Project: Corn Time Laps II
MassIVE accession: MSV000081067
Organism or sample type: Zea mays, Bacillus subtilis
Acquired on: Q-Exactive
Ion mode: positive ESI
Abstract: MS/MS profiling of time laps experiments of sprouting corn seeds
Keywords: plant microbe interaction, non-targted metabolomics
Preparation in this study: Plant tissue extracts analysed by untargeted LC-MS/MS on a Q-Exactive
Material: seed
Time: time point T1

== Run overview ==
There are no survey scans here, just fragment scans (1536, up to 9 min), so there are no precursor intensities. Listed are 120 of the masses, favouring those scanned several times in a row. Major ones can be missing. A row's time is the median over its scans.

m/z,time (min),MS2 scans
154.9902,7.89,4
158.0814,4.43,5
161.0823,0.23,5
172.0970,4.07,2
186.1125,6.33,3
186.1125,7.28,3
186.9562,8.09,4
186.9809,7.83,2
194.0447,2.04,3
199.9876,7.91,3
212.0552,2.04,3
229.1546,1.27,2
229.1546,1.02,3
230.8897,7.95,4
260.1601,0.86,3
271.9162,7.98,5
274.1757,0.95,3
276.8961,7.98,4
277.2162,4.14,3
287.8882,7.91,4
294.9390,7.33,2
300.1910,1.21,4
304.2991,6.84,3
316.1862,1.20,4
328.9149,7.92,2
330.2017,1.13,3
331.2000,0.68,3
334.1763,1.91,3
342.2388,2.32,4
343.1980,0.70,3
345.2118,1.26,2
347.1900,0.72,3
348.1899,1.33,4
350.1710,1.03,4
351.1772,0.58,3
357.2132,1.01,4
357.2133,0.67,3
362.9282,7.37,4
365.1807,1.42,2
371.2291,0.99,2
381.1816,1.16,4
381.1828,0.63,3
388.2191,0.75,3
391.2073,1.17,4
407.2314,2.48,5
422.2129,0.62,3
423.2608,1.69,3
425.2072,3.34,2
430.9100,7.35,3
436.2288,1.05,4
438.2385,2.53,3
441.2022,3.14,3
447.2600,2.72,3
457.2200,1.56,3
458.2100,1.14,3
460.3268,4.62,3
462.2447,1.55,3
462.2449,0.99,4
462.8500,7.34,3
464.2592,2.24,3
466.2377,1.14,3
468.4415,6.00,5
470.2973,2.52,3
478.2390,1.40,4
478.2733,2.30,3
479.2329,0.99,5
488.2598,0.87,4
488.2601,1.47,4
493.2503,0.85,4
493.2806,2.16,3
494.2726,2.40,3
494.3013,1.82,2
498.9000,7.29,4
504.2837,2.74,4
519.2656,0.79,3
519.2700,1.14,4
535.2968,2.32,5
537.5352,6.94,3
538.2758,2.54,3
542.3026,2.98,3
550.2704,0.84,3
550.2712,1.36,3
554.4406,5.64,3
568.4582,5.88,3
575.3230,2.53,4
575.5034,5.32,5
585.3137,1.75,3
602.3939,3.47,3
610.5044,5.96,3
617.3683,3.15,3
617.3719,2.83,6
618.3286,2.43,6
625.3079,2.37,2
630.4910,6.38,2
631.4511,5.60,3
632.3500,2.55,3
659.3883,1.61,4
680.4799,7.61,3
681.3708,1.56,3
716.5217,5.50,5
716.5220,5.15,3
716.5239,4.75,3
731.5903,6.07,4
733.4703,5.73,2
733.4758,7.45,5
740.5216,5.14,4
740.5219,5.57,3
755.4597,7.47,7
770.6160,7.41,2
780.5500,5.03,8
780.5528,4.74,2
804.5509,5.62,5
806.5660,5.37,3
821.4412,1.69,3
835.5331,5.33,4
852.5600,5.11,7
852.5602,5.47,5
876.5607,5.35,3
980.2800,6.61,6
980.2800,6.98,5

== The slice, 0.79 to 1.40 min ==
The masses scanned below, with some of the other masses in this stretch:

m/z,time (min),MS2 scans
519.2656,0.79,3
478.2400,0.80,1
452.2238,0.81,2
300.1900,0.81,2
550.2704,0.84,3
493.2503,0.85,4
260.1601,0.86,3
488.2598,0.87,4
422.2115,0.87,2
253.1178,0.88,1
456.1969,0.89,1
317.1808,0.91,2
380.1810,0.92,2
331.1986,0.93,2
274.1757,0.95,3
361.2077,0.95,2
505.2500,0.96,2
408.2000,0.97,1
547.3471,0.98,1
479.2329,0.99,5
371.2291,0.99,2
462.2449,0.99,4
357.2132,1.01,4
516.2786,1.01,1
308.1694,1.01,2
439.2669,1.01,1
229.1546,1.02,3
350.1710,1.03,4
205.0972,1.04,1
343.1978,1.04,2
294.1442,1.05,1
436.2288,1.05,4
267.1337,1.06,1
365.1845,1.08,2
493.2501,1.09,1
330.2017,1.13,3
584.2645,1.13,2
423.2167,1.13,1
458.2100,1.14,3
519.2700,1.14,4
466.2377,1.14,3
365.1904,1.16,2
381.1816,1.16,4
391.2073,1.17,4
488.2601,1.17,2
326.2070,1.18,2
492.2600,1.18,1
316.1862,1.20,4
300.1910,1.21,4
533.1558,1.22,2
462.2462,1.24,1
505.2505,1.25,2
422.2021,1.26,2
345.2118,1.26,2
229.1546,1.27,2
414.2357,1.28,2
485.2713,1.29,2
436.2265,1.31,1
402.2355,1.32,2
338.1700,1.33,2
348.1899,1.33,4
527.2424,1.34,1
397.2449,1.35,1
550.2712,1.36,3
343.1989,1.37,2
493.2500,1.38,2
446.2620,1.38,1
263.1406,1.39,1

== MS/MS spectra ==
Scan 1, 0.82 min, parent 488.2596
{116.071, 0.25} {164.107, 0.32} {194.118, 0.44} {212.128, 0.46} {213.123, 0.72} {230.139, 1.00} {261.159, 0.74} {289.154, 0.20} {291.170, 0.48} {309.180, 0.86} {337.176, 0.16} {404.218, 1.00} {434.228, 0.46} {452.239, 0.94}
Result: C22H38N3O9+; most likely C22H37N3O9 as [M+H]+. No structure assigned.
Peak assignments:
116.071 C5H10NO2+
164.107 C10H14NO+
194.118 C11H16NO2+
212.128 C11H18NO3+
213.123 C10H17N2O3+
230.139 C11H20NO4+
261.159 C15H21N2O2+
291.170 C16H23N2O3+
309.180 C16H25N2O4+
337.176 C17H25N2O5+
404.218 C21H30N3O5+
434.228 C22H32N3O6+ (loss of 3 H2O)
452.239 C22H34N3O7+ (loss of 2 H2O)
Candidates for C22H37N3O9 [M+H]+, with the chance of each:
CC(C)CC(NCC(=O)C(O)C(O)C(O)CO)C(=O)N1CCCC1C(=O)N1CCCC1C(=O)O (in silico): 0.09
CCC(C)C(NCC(=O)C(O)C(O)C(O)CO)C(=O)N1CCCC1C(=O)N1CCCC1C(=O)O (in silico): 0.05
not listed: 0.86

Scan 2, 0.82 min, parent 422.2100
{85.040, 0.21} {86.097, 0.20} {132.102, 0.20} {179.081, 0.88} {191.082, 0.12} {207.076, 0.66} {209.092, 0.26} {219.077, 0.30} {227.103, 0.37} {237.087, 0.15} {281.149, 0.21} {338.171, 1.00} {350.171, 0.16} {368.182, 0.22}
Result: C17H32N3O9+; most likely C17H31N3O9 as [M+H]+. No structure assigned. A better scan would help confirm this.
Peak assignments:
85.040 C3H5N2O+
86.097 C5H12N+
132.102 C6H14NO2+
179.081 C9H11N2O2+
191.082 C10H11N2O2+
207.076 C10H11N2O3+
209.092 C10H13N2O3+
219.077 C11H11N2O3+
227.103 C10H15N2O4+
281.149 C14H21N2O4+
338.171 C16H24N3O5+
350.171 C17H24N3O5+
368.182 C17H26N3O6+ (loss of 3 H2O)

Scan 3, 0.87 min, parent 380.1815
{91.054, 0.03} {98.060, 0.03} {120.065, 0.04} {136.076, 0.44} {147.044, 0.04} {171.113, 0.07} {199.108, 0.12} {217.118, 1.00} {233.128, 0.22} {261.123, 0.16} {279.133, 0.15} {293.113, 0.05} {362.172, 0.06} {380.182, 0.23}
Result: Likely Tyr-Pro-Thr, CC(O)C(NC(=O)C1CCCN1C(=O)C(N)Cc1ccc(O)cc1)C(=O)O or a close isomer (C18H25N3O6, [M+H]+).
Peak assignments:
136.076 C8H10NO+
171.113 C8H15N2O2+
199.108 C9H15N2O3+
217.118 C9H17N2O4+
233.128 C13H17N2O2+
261.123 C14H17N2O3+
279.133 C14H19N2O4+
293.113 C14H17N2O5+ (loss of C4H9NO)
362.172 C18H24N3O5+ (loss of H2O)
380.182 C18H26N3O6+ (precursor)

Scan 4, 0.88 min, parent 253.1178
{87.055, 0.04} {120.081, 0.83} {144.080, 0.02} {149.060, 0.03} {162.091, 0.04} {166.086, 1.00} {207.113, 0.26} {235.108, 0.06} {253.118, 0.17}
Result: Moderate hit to Ser-phe, NC(CO)C(=O)NC(Cc1ccccc1)C(=O)O; C12H16N2O4 as [M+H]+. The formula is firmer than the structure.
Peak assignments:
87.055 C3H7N2O+
120.081 C8H10N+
144.080 C10H10N+
149.060 C9H9O2+
162.091 C10H12NO+ (loss of C2H5NO3)
166.086 C9H12NO2+ (loss of C3H5NO2)
207.113 C11H15N2O2+ (loss of CH2O2)
235.108 C12H15N2O3+ (loss of H2O)
253.118 C12H17N2O4+ (precursor)

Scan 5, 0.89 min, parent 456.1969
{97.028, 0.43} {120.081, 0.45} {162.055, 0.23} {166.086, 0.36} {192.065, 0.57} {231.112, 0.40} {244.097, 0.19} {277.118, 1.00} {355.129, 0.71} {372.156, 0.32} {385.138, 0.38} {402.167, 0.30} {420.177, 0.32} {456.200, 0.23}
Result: Likely metal adduct ion.

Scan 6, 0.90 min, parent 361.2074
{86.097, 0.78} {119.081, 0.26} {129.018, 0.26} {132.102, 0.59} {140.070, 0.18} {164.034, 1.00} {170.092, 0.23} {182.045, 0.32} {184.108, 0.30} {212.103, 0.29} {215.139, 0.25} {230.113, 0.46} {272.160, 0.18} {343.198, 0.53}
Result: C15H29N4O6+; most likely C15H28N4O6 as [M+H]+. No structure assigned.
Peak assignments:
86.097 C5H12N+
119.081 C4H11N2O2+
129.018 C5H5O4+
132.102 C6H14NO2+
140.070 C7H10NO2+
164.034 C8H6NO3+
170.092 C7H12N3O2+
182.045 C8H8NO4+
184.108 C8H14N3O2+
212.103 C9H14N3O3+
215.139 C10H19N2O3+
230.113 C9H16N3O4+
272.160 C12H22N3O4+ (loss of C3H7NO2)
343.198 C15H27N4O5+ (loss of H2O)

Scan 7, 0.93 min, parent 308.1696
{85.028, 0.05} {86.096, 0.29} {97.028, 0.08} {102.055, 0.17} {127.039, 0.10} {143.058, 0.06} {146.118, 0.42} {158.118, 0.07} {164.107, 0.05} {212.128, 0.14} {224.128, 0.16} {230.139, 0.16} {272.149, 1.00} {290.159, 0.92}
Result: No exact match. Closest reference: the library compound, CC(C)CC(NC(C=O)C(O)C(O)C(O)CO)C(=O)O ([M+H]+ 294.1547), shifted by +14.0157 (+CH2). Formula C13H25NO7, [M+H]+. Most simply one more CH2 (methylated form or homolog), position undetermined. The formula is firmer than the structure.
Peak assignments:
85.028 C4H5O2+
86.096 C5H12N+
97.028 C5H5O2+
127.039 C6H7O3+
146.118 C7H16NO2+
158.118 C8H16NO2+
164.107 C10H14NO+
212.128 C11H18NO3+
224.128 C12H18NO3+
230.139 C11H20NO4+ (loss of C2H6O3)
272.149 C13H22NO5+ (loss of 2 H2O)
290.159 C13H24NO6+ (loss of H2O)

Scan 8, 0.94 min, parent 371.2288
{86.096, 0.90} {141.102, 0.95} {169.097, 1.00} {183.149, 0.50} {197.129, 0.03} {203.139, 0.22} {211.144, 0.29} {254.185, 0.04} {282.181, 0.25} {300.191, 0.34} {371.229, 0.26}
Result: C17H31N4O5+; most likely C17H30N4O5 as [M+H]+. No structure assigned.
Peak assignments:
86.096 C5H12N+
141.102 C7H13N2O+
169.097 C8H13N2O2+
183.149 C10H19N2O+
203.139 C9H19N2O3+
211.144 C11H19N2O2+
282.181 C14H24N3O3+ (loss of C3H7NO2)
300.191 C14H26N3O4+ (loss of C3H5NO)
371.229 C17H31N4O5+ (precursor)
Candidates for C17H30N4O5 [M+H]+, with the chance of each:
CC(C)CC(NC(=O)C1CCCN1C(=O)C(C)N)C(=O)NC(C)C(=O)O (in silico): 0.16
not listed: 0.84

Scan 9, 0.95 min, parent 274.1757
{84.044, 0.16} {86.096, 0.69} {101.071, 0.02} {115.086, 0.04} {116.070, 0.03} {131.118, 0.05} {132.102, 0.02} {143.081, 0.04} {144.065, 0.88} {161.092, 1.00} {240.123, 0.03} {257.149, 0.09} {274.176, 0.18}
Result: Ion formula C12H24N3O4+; adduct and structure open.
Peak assignments:
84.044 C4H6NO+
86.096 C5H12N+
115.086 C5H11N2O+
131.118 C6H15N2O+
143.081 C6H11N2O2+
144.065 C6H10NO3+
161.092 C6H13N2O3+
257.149 C12H21N2O4+ (loss of NH3)
274.176 C12H24N3O4+ (precursor)

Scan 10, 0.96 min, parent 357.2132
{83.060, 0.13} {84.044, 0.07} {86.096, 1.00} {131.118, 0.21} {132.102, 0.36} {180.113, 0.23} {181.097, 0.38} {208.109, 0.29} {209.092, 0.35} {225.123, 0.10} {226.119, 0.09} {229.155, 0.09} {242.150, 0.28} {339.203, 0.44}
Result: Tentative composition C16H29N4O5+.
Peak assignments:
83.060 C4H7N2+
84.044 C4H6NO+
86.096 C5H12N+
131.118 C6H15N2O+
132.102 C6H14NO2+
180.113 C9H14N3O+
181.097 C9H13N2O2+
209.092 C10H13N2O3+
225.123 C11H17N2O3+
226.119 C10H16N3O3+
229.155 C11H21N2O3+
242.150 C11H20N3O3+
339.203 C16H27N4O4+ (loss of H2O)

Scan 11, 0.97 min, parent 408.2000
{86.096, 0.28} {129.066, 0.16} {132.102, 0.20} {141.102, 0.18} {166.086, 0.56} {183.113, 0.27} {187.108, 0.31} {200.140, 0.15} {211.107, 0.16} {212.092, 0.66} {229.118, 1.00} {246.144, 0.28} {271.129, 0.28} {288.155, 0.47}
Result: C16H30N3O9+; most likely C16H29N3O9 as [M+H]+. No structure assigned.
Peak assignments:
86.096 C5H12N+
129.066 C5H9N2O2+
132.102 C6H14NO2+
141.102 C7H13N2O+
166.086 C9H12NO2+
183.113 C9H15N2O2+
187.108 C8H15N2O3+
200.140 C9H18N3O2+
211.107 C10H15N2O3+
212.092 C10H14NO4+
229.118 C10H17N2O4+
246.144 C10H20N3O4+
271.129 C12H19N2O5+
288.155 C12H22N3O5+
Candidates for C16H29N3O9 [M+H]+, with the chance of each:
CC(C)CC(NC(=O)C(N)CC(=O)NC1OC(CO)C(O)C(O)C1O)C(=O)O (in silico): 0.11
CCC(C)C(NC(=O)C(N)CC(=O)NC1OC(CO)C(O)C(O)C1O)C(=O)O (in silico): 0.04
not listed: 0.85

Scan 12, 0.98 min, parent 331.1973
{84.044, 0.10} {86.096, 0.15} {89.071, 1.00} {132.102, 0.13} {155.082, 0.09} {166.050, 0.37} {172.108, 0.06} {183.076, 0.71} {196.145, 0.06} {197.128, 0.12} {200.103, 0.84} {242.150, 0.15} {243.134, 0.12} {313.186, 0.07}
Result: Ion formula C14H27N4O5+; adduct and structure open.
Peak assignments:
84.044 C4H6NO+
86.096 C5H12N+
89.071 C3H9N2O+
132.102 C6H14NO2+
155.082 C7H11N2O2+
166.050 C8H8NO3+
172.108 C7H14N3O2+
183.076 C8H11N2O3+
196.145 C10H18N3O+
197.128 C10H17N2O2+
200.103 C8H14N3O3+
242.150 C11H20N3O3+ (loss of C3H7NO2)
243.134 C11H19N2O4+ (loss of C3H8N2O)
313.186 C14H25N4O4+ (loss of H2O)

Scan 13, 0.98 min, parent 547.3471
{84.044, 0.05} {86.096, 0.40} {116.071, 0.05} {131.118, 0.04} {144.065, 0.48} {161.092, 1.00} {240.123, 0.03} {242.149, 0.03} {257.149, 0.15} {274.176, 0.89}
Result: Ion formula C24H47N6O8+; adduct and structure open.
Peak assignments:
84.044 C4H6NO+
86.096 C5H12N+
116.071 C5H10NO2+
144.065 C6H10NO3+
161.092 C6H13N2O3+
274.176 C12H24N3O4+

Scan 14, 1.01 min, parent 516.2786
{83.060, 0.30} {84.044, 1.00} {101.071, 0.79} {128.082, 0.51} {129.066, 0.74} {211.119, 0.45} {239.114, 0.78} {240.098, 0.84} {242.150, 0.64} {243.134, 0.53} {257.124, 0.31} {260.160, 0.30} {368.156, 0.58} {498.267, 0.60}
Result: C21H38N7O8+; most likely C21H37N7O8 as [M+H]+. No structure assigned.
Peak assignments:
83.060 C4H7N2+
84.044 C4H6NO+
101.071 C4H9N2O+
128.082 C5H10N3O+
129.066 C5H9N2O2+
211.119 C9H15N4O2+
242.150 C11H20N3O3+
368.156 C15H22N5O6+
498.267 C21H36N7O7+ (loss of H2O)
Candidates for C21H37N7O8 [M+H]+, with the chance of each:
CC(C)CC(NC(=O)C(CCC(N)=O)NC(=O)C(CCC(N)=O)NC(=O)C(N)CCC(N)=O)C(=O)O (in silico): 0.07
CCC(C)C(NC(=O)C(CCC(N)=O)NC(=O)C(CCC(N)=O)NC(=O)C(N)CCC(N)=O)C(=O)O (in silico): 0.05
not listed: 0.88

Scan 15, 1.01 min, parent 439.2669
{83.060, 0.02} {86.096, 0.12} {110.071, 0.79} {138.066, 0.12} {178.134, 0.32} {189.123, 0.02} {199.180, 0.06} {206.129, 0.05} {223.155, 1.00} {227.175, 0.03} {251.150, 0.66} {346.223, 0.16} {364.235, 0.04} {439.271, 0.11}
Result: C20H35N6O5+; most likely C20H34N6O5 as [M+H]+. No structure assigned.
Peak assignments:
86.096 C5H12N+
110.071 C5H8N3+
138.066 C6H8N3O+
178.134 C10H16N3+
199.180 C11H23N2O+
206.129 C11H16N3O+
251.150 C12H19N4O2+
346.223 C18H28N5O2+ (loss of C2H7NO3)
364.235 C18H30N5O3+ (loss of C2H5NO2)
439.271 C20H35N6O5+ (precursor)

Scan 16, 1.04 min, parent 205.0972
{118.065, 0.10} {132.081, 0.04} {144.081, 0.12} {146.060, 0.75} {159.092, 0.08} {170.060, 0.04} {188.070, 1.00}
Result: Putatively Tryptophan (C11H12N2O2, [M+H]+): c1ccc2[nH]cc(CC(N)C(=O)O)c2c1 The isomer O=C(O)CNCc1c[nH]c2ccccc12 fits about as well.
Peak assignments:
118.065 C8H8N+ (loss of C3H5NO2)
132.081 C9H10N+ (loss of C2H3NO2)
144.081 C10H10N+ (loss of CH3NO2)
146.060 C9H8NO+ (loss of C2H5NO)
159.092 C10H11N2+ (loss of CH2O2)
170.060 C11H8NO+ (loss of H2O + NH3)
188.070 C11H10NO2+ (loss of NH3)

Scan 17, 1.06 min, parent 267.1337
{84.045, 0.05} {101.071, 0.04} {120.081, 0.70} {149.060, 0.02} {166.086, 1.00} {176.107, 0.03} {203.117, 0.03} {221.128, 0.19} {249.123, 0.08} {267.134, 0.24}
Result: Ion formula C13H19N2O4+; adduct and structure open. Possibly formed in the source.
Peak assignments:
84.045 C4H6NO+
101.071 C4H9N2O+
120.081 C8H10N+
166.086 C9H12NO2+
221.128 C12H17N2O2+ (loss of CH2O2)
249.123 C13H17N2O3+ (loss of H2O)
267.134 C13H19N2O4+ (precursor)

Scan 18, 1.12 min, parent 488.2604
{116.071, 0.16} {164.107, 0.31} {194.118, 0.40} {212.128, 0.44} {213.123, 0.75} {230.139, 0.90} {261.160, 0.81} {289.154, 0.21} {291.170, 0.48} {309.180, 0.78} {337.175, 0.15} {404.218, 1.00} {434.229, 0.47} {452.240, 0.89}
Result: C22H38N3O9+; most likely C22H37N3O9 as [M+H]+. No structure assigned.
Peak assignments:
116.071 C5H10NO2+
164.107 C10H14NO+
194.118 C11H16NO2+
212.128 C11H18NO3+
213.123 C10H17N2O3+
230.139 C11H20NO4+
261.160 C15H21N2O2+
291.170 C16H23N2O3+
309.180 C16H25N2O4+
337.175 C17H25N2O5+
404.218 C21H30N3O5+
434.229 C22H32N3O6+ (loss of 3 H2O)
452.240 C22H34N3O7+ (loss of 2 H2O)
Candidates for C22H37N3O9 [M+H]+, with the chance of each:
CC(C)CC(NCC(=O)C(O)C(O)C(O)CO)C(=O)N1CCCC1C(=O)N1CCCC1C(=O)O (in silico): 0.09
CCC(C)C(NCC(=O)C(O)C(O)C(O)CO)C(=O)N1CCCC1C(=O)N1CCCC1C(=O)O (in silico): 0.05
not listed: 0.86

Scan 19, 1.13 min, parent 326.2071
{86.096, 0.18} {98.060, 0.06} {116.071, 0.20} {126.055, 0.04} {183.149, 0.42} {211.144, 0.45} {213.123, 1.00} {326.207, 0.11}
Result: C16H28N3O4+; most likely C16H27N3O4 as [M+H]+. No structure assigned.
Peak assignments:
86.096 C5H12N+
98.060 C5H8NO+
116.071 C5H10NO2+
126.055 C6H8NO2+
183.149 C10H19N2O+
211.144 C11H19N2O2+
213.123 C10H17N2O3+
326.207 C16H28N3O4+ (precursor)
Candidates for C16H27N3O4 [M+H]+, with the chance of each:
Ile-Pro-Pro, CCC(C)C(N)C(=O)N1CCCC1C(=O)N1CCCC1C(=O)O: 0.47
Leu-Pro-Pro, CC(C)CC(N)C(=O)N1CCCC1C(=O)N1CCCC1C(=O)O: 0.32
not listed: 0.21

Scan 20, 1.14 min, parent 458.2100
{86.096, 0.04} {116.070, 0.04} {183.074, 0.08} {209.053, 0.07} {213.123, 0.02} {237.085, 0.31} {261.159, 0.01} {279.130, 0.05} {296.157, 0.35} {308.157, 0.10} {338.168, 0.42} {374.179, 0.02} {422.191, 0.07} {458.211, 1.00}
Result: Tentative composition C18H33N3NaO9+.
Peak assignments:
86.096 C5H12N+
116.070 C5H10NO2+
183.074 C6H12N2NaO3+
209.053 C7H10N2NaO4+
213.123 C10H17N2O3+
237.085 C9H14N2NaO4+
279.130 C12H20N2NaO4+
296.157 C12H23N3NaO4+
308.157 C13H23N3NaO4+
338.168 C14H25N3NaO5+
458.211 C18H33N3NaO9+ (precursor)

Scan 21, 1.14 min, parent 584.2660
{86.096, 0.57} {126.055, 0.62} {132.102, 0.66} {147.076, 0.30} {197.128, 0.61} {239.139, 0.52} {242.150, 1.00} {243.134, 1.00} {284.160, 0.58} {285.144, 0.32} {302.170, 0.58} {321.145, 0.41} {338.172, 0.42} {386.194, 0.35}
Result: Low-mass fragments fit 86.096 C5H12N+.

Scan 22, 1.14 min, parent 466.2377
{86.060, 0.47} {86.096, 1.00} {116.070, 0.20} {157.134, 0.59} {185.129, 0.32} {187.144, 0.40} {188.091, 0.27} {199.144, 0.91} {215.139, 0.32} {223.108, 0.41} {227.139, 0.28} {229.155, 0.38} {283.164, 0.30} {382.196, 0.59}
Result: Low-mass fragments fit 116.070 C5H10NO2+, 86.096 C5H12N+, 86.060 C4H8NO+.

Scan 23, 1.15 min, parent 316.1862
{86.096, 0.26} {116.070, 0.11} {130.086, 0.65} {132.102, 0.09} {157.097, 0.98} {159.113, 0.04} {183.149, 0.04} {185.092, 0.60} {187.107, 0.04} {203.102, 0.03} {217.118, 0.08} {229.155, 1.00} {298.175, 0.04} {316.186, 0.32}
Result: C14H26N3O5+; most likely C14H25N3O5 as [M+H]+. No structure assigned.
Peak assignments:
86.096 C5H12N+
116.070 C5H10NO2+
130.086 C6H12NO2+
132.102 C6H14NO2+
157.097 C7H13N2O2+
159.113 C7H15N2O2+
183.149 C10H19N2O+
185.092 C8H13N2O3+
217.118 C9H17N2O4+ (loss of C5H9NO)
229.155 C11H21N2O3+ (loss of C3H5NO2)
298.175 C14H24N3O4+ (loss of H2O)
316.186 C14H26N3O5+ (precursor)

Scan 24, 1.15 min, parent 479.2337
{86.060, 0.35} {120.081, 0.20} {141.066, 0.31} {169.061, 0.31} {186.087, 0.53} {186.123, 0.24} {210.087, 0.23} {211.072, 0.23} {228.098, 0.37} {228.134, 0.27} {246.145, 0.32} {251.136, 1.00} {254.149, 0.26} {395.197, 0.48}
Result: Low-mass fragments fit 120.081 C8H10N+, 86.060 C4H8NO+.

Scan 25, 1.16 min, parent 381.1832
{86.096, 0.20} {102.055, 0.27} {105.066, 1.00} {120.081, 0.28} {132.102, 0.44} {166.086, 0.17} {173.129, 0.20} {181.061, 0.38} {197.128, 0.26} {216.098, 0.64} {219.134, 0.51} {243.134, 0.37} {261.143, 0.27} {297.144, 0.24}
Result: C15H29N2O9+; most likely C15H28N2O9 as [M+H]+. No structure assigned. A better scan would help confirm this.
Peak assignments:
86.096 C5H12N+
102.055 C4H8NO2+
105.066 C3H9N2O2+
120.081 C8H10N+
132.102 C6H14NO2+
166.086 C9H12NO2+
173.129 C8H17N2O2+
181.061 C8H9N2O3+
197.128 C10H17N2O2+
219.134 C9H19N2O4+
243.134 C11H19N2O4+
261.143 C11H21N2O5+
297.144 C14H21N2O5+

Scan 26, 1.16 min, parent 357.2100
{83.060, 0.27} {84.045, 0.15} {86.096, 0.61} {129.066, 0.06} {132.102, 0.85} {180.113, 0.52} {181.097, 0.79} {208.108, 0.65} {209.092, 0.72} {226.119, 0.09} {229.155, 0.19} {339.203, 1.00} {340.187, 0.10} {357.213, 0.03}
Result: Tentative composition C16H29N4O5+.
Peak assignments:
83.060 C4H7N2+
84.045 C4H6NO+
86.096 C5H12N+
129.066 C5H9N2O2+
132.102 C6H14NO2+
180.113 C9H14N3O+
181.097 C9H13N2O2+
208.108 C10H14N3O2+
209.092 C10H13N2O3+
226.119 C10H16N3O3+
229.155 C11H21N2O3+
339.203 C16H27N4O4+ (loss of H2O)
340.187 C16H26N3O5+ (loss of NH3)
357.213 C16H29N4O5+ (precursor)

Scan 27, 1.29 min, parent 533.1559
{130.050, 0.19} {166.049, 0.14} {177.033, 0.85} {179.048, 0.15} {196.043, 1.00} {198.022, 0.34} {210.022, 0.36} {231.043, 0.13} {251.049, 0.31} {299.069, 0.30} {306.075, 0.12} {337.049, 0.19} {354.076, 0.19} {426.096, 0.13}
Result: C20H29N4O11S+; most likely C20H28N4O11S as [M+H]+. No structure assigned.
Peak assignments:
130.050 C5H8NO3+
166.049 C8H8NO3+
196.043 C9H10NO2S+
198.022 C8H8NO3S+
210.022 C9H8NO3S+
299.069 C12H15N2O5S+
426.096 C17H20N3O8S+

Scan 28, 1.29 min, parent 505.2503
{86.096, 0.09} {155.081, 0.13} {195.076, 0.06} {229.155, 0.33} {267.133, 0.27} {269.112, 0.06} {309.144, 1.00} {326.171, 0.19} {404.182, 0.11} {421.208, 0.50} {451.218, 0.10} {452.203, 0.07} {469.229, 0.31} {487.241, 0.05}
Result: Tentative composition C21H37N4O10+.
Peak assignments:
86.096 C5H12N+
155.081 C7H11N2O2+
195.076 C9H11N2O3+
229.155 C11H21N2O3+
267.133 C13H19N2O4+
269.112 C12H17N2O5+
309.144 C15H21N2O5+
326.171 C15H24N3O5+
404.182 C20H26N3O6+
451.218 C21H31N4O7+ (loss of 3 H2O)
452.203 C21H30N3O8+ (loss of 2 H2O + NH3)
469.229 C21H33N4O8+ (loss of 2 H2O)
487.241 C21H35N4O9+ (loss of H2O)

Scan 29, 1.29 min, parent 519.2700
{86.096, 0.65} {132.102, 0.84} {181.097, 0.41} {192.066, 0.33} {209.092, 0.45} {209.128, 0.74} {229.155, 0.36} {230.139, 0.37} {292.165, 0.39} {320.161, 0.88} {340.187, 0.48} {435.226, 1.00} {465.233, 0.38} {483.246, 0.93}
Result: C22H39N4O10+; most likely C22H38N4O10 as [M+H]+. No structure assigned.
Peak assignments:
86.096 C5H12N+
132.102 C6H14NO2+
181.097 C9H13N2O2+
192.066 C10H10NO3+
209.092 C10H13N2O3+
209.128 C11H17N2O2+
229.155 C11H21N2O3+
230.139 C11H20NO4+
292.165 C15H22N3O3+
320.161 C18H24O5+•
340.187 C16H26N3O5+
465.233 C22H33N4O7+ (loss of 3 H2O)
483.246 C22H35N4O8+ (loss of 2 H2O)

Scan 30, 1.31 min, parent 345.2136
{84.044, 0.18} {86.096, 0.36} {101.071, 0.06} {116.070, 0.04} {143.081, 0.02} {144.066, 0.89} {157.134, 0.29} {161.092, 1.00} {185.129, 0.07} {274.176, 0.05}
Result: C15H29N4O5+; most likely C15H28N4O5 as [M+H]+. No structure assigned.
Peak assignments:
84.044 C4H6NO+
86.096 C5H12N+
101.071 C4H9N2O+
144.066 C6H10NO3+
157.134 C8H17N2O+
161.092 C6H13N2O3+
185.129 C9H17N2O2+
274.176 C12H24N3O4+ (loss of C3H5NO)

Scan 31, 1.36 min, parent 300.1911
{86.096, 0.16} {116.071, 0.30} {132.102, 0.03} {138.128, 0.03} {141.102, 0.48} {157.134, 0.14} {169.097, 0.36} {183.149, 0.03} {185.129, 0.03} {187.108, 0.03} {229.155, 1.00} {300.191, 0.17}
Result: [M+H]+ of C14H25N3O4; a weak lead is Ala-Pro-Ile, CCC(C)C(NC(=O)C1CCCN1C(=O)C(C)N)C(=O)O or something close to it.
Peak assignments:
86.096 C5H12N+
116.071 C5H10NO2+
141.102 C7H13N2O+
157.134 C8H17N2O+
169.097 C8H13N2O2+
229.155 C11H21N2O3+ (loss of C3H5NO)
300.191 C14H26N3O4+ (precursor)
Candidates for C14H25N3O4 [M+H]+, with the chance of each:
Ala-Pro-Ile, CCC(C)C(NC(=O)C1CCCN1C(=O)C(C)N)C(=O)O: 0.29
Ala-Ile-Pro, CCC(C)C(NC(=O)C(C)N)C(=O)N1CCCC1C(=O)O: 0.09
Ala-Pro-Leu, CC(C)CC(NC(=O)C1CCCN1C(=O)C(C)N)C(=O)O: 0.06
Ala-Leu-Pro, CC(C)CC(NC(=O)C(C)N)C(=O)N1CCCC1C(=O)O: 0.04
not listed: 0.52

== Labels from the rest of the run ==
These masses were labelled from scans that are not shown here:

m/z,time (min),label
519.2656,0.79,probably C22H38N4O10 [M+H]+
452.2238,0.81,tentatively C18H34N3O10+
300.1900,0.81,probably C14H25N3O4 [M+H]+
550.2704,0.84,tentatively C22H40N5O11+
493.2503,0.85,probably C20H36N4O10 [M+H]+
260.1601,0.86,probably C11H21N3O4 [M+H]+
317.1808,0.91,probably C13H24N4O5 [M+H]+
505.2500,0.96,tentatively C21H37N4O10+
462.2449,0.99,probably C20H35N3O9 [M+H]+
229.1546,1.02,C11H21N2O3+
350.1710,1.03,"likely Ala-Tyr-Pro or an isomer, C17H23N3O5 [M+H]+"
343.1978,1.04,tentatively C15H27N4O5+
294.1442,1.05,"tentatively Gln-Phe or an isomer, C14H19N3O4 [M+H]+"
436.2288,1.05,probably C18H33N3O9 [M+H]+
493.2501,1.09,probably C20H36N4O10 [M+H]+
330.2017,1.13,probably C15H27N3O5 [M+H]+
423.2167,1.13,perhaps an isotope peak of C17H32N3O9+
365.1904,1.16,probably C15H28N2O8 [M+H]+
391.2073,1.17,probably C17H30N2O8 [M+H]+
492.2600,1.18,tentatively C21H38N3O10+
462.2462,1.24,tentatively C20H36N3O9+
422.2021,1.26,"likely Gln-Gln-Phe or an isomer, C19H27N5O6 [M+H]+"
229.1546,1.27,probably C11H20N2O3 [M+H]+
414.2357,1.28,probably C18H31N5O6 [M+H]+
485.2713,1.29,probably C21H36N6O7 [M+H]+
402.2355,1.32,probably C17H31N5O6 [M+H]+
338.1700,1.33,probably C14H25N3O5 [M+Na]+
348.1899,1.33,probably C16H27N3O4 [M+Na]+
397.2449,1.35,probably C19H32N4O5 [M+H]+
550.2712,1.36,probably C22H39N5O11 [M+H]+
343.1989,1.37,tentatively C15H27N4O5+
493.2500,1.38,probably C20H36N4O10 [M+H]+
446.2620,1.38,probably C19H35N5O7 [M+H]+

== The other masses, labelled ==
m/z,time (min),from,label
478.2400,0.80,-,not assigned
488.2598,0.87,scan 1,probably C22H37N3O9 [M+H]+
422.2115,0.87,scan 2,probably C17H31N3O9 [M+H]+
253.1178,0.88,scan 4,"tentatively Ser-phe or an isomer, C12H16N2O4 [M+H]+"
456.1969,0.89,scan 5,probably a metal adduct ion
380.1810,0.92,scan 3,"likely Tyr-Pro-Thr or an isomer, C18H25N3O6 [M+H]+"
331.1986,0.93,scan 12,C14H27N4O5+
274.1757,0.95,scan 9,C12H24N3O4+
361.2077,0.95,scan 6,probably C15H28N4O6 [M+H]+
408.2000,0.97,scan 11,probably C16H29N3O9 [M+H]+
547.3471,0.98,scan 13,C24H47N6O8+
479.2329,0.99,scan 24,not assigned
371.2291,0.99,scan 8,probably C17H30N4O5 [M+H]+
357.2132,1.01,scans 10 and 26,tentatively C16H29N4O5+
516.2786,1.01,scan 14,probably C21H37N7O8 [M+H]+
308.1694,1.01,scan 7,probably C13H25NO7 [M+H]+
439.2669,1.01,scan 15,probably C20H34N6O5 [M+H]+
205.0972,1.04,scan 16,"putatively Tryptophan or an isomer, C11H12N2O2 [M+H]+"
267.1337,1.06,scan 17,C13H19N2O4+
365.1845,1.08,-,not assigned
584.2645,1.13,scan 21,not assigned
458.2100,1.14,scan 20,tentatively C18H33N3NaO9+
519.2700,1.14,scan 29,probably C22H38N4O10 [M+H]+
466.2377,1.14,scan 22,not assigned
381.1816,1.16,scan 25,probably C15H28N2O9 [M+H]+
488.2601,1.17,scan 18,probably C22H37N3O9 [M+H]+
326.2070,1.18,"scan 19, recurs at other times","probably C16H27N3O4 [M+H]+ (perhaps background, or a peak's tail)"
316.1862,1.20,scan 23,probably C14H25N3O5 [M+H]+
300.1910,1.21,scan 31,"tentatively Ala-Pro-Ile or an isomer, C14H25N3O4 [M+H]+"
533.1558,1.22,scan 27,probably C20H28N4O11S [M+H]+
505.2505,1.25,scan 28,tentatively C21H37N4O10+
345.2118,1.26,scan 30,probably C15H28N4O5 [M+H]+
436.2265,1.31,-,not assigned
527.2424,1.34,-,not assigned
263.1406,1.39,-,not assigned